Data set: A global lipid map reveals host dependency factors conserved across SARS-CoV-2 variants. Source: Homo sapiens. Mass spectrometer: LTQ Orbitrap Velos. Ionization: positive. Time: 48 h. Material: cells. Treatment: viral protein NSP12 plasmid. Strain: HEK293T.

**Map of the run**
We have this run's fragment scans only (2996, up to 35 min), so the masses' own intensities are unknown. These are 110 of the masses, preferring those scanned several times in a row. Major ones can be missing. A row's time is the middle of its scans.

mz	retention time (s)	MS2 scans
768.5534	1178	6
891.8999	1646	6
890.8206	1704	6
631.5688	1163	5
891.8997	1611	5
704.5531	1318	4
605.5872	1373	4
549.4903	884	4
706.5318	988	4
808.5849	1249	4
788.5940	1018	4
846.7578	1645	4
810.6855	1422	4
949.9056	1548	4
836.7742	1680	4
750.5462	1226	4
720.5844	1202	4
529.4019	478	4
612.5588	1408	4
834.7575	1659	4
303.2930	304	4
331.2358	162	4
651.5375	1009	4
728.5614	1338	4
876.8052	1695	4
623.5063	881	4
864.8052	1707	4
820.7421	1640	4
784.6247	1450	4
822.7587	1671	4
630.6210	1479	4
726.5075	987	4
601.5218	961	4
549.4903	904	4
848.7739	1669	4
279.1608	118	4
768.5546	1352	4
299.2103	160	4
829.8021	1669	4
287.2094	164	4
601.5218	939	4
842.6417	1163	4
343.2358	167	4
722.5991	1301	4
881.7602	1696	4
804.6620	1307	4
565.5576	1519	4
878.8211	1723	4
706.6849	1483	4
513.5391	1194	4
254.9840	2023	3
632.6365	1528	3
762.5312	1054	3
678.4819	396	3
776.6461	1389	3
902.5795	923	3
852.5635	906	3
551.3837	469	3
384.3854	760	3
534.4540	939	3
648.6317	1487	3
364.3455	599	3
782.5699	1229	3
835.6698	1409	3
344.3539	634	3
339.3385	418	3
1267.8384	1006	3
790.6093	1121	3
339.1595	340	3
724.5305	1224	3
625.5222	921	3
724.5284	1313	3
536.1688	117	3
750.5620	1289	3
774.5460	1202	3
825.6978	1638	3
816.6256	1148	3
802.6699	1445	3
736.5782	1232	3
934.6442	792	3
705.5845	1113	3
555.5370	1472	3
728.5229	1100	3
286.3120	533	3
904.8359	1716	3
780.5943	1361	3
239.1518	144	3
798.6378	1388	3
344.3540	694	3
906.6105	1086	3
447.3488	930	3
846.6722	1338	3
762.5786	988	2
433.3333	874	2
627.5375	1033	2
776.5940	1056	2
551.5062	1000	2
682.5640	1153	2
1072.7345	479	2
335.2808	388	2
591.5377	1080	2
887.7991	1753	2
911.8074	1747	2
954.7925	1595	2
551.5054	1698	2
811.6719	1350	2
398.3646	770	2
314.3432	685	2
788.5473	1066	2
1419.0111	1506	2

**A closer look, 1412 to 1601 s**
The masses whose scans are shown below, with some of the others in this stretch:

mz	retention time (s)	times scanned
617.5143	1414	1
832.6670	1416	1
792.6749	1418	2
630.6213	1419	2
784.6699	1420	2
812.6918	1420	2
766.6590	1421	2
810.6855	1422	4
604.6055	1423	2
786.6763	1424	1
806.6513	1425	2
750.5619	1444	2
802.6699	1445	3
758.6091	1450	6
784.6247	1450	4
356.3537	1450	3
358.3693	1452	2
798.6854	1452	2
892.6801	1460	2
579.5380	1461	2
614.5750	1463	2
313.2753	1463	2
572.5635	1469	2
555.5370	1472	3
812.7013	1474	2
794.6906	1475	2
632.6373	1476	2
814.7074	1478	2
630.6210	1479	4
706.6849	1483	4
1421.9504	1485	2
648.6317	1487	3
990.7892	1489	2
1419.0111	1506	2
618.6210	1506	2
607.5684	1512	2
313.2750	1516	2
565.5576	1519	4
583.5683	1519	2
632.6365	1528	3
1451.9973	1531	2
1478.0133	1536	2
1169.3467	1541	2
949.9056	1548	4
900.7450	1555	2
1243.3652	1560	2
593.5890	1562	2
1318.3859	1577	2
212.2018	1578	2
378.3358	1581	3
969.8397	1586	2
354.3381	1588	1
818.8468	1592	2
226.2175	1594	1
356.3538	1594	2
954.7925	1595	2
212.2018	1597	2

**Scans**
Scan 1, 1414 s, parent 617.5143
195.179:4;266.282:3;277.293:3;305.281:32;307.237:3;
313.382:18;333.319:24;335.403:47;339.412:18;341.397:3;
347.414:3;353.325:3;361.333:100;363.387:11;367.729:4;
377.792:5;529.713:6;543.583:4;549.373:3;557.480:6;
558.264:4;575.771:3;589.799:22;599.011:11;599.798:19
Ion formula C37H70NaO5+; adduct and structure open. This ion alone may not settle the call.

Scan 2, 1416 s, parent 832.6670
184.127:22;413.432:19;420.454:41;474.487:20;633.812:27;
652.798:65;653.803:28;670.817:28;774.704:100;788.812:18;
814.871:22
Best ion formula, uncertain: C48H91NNaO8+. This ion alone may not settle the call.

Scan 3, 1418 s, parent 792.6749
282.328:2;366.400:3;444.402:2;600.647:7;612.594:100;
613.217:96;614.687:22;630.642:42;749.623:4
A weak lead: HexCer 42:2;O2, C48H91NO8, [M+H-H2O]+.

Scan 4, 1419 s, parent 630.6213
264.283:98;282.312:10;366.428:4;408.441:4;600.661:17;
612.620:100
Ion formula C42H80NO2+; adduct and structure open. This scan alone may not settle the call.

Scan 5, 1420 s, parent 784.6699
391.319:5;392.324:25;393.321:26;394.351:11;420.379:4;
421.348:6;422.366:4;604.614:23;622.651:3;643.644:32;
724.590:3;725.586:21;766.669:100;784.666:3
Best ion formula, uncertain: C46H90NO8+.

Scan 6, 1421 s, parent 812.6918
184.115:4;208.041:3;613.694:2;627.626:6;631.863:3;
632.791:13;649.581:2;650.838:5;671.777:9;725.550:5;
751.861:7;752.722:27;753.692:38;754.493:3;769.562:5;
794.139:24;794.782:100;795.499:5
Best ion formula, uncertain: C48H92NO8+. What was isolated is the M+2 isotope of that ion.

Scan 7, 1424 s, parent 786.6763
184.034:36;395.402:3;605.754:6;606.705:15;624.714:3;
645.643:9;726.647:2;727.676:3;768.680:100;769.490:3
Best ion formula, uncertain: C46H90NO8+. What was isolated is the M+2 isotope of that ion.

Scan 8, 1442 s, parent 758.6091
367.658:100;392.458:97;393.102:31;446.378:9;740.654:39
Best ion formula, uncertain: C43H85NO7P+. Some main peaks are unassigned, so the spectrum may be mixed.

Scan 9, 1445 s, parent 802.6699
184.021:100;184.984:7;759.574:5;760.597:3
Best ion formula, uncertain: C46H93NO7P+. This scan alone may not settle the call.

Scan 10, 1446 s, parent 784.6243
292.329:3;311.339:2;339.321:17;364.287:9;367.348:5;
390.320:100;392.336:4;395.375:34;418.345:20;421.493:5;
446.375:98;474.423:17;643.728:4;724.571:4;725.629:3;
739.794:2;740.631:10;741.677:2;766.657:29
Best ion formula, uncertain: C45H87NO7P+.

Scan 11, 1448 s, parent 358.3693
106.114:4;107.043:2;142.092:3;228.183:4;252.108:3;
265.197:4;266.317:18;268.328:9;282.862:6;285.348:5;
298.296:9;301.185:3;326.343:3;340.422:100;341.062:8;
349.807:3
Best ion formula, uncertain: C22H48NO2+. Some main peaks are unassigned, so the spectrum may be mixed.

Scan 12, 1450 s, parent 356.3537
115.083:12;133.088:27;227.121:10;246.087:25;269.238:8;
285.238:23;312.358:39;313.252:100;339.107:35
Best ion formula, uncertain: C22H46NO2+. Some main peaks are unassigned, so the spectrum may be mixed.

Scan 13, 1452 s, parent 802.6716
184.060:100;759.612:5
Best ion formula, uncertain: C46H93NO7P+. This scan alone may not settle the call.

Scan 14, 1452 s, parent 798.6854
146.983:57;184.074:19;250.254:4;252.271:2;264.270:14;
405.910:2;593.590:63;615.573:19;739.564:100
Best ion formula, uncertain: C47H92NO8+. This scan alone may not settle the call.

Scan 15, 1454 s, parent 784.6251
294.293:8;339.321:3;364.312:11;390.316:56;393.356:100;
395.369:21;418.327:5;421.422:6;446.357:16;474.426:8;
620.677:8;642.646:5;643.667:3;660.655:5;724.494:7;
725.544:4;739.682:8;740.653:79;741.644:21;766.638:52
Ion formula C45H87NO7P+; adduct and structure open. This scan alone may not settle the call.

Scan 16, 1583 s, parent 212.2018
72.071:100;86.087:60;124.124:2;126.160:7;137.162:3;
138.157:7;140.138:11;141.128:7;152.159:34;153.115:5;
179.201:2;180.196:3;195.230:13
Best ion formula, uncertain: C13H26NO+. Some main peaks are unassigned, so the spectrum may be mixed.

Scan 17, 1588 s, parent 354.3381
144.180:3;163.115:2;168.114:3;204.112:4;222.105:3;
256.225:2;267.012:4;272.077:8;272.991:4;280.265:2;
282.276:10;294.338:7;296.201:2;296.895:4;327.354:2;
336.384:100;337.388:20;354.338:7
Ion formula C22H44NO2+; adduct and structure open. This scan alone may not settle the call. Some main peaks are unassigned, so the spectrum may be mixed.

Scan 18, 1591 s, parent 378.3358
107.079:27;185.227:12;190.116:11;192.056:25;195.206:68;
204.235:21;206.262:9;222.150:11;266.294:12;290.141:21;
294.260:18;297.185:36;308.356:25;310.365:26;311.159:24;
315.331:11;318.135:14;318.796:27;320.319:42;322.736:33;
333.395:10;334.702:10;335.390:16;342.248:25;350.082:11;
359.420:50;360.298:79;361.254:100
Best ion formula, uncertain: C22H45NNaO2+. This ion alone may not settle the call. Some main peaks are unassigned, so the spectrum may be mixed.

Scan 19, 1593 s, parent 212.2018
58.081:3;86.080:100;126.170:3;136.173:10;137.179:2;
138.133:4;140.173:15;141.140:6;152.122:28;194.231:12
Best ion formula, uncertain: C13H26NO+. Some main peaks are unassigned, so the spectrum may be mixed.

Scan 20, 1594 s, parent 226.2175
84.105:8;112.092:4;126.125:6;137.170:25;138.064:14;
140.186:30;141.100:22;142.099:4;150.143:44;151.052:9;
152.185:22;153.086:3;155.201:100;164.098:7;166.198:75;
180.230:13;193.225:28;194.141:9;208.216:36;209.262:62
Ion formula C14H28NO+; adduct and structure open. This scan alone may not settle the call. Some main peaks are unassigned, so the spectrum may be mixed.

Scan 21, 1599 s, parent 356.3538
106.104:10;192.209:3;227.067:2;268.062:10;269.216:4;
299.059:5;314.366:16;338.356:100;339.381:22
Best ion formula, uncertain: C22H46NO2+. Some main peaks are unassigned, so the spectrum may be mixed.

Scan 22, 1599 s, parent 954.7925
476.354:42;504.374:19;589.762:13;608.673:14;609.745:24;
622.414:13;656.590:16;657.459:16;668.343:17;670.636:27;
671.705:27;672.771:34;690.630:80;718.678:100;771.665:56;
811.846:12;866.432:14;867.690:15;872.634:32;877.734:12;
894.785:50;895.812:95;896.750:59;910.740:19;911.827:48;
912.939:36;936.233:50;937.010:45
Best ion formula, uncertain: C56H109NO8P+. This ion alone may not settle the call.

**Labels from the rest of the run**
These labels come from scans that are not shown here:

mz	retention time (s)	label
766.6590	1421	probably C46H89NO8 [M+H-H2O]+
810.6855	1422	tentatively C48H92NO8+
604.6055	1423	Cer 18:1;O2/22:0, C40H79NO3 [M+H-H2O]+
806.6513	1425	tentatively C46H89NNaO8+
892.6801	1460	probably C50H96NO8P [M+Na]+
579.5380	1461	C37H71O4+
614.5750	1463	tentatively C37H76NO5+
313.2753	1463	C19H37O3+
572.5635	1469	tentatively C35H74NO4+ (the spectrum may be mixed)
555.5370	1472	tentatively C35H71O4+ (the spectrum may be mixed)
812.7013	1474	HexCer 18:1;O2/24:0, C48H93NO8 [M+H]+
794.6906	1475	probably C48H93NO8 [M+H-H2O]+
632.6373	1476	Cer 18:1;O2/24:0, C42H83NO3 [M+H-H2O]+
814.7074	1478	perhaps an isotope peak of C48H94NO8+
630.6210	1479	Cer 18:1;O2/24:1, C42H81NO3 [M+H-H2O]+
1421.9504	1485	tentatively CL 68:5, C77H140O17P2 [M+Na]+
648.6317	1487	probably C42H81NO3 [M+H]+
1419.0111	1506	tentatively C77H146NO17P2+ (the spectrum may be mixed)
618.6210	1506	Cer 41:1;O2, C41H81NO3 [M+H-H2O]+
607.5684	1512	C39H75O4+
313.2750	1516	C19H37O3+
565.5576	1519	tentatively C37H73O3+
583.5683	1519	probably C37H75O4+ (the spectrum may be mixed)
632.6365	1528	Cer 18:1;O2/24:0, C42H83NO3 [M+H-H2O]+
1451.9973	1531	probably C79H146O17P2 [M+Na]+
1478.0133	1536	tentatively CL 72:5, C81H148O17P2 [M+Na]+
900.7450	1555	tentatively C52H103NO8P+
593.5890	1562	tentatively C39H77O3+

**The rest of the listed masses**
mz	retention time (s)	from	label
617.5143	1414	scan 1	probably C37H70NaO5+
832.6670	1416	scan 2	tentatively C48H91NNaO8+
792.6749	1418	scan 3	tentatively HexCer 42:2;O2, C48H91NO8 [M+H-H2O]+
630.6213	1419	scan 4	probably C42H80NO2+
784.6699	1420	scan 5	tentatively C46H90NO8+
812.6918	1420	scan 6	perhaps an isotope peak of C48H92NO8+
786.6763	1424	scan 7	perhaps an isotope peak of C46H90NO8+
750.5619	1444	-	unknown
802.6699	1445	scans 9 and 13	tentatively C46H93NO7P+
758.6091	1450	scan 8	tentatively C43H85NO7P+ (the spectrum may be mixed)
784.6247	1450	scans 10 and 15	tentatively C45H87NO7P+
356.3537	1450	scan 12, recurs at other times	tentatively C22H46NO2+ (the spectrum may be mixed) (perhaps background, or a peak's tail)
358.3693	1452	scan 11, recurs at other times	tentatively C22H48NO2+ (the spectrum may be mixed) (perhaps background, or a peak's tail)
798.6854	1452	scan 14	tentatively C47H92NO8+
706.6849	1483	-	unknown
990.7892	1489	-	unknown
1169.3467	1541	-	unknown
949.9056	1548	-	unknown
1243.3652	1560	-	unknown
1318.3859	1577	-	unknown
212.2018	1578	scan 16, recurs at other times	tentatively C13H26NO+ (the spectrum may be mixed) (perhaps background, or a peak's tail)
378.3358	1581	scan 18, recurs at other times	tentatively C22H45NNaO2+ (the spectrum may be mixed) (perhaps background, or a peak's tail)
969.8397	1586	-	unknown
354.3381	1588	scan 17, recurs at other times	probably C22H44NO2+ (the spectrum may be mixed) (perhaps background, or a peak's tail)
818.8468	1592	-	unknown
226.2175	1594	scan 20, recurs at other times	probably C14H28NO+ (the spectrum may be mixed) (perhaps background, or a peak's tail)
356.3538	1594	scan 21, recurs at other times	tentatively C22H46NO2+ (the spectrum may be mixed) (perhaps background, or a peak's tail)
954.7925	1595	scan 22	tentatively C56H109NO8P+
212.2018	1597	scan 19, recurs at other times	tentatively C13H26NO+ (the spectrum may be mixed) (perhaps background, or a peak's tail)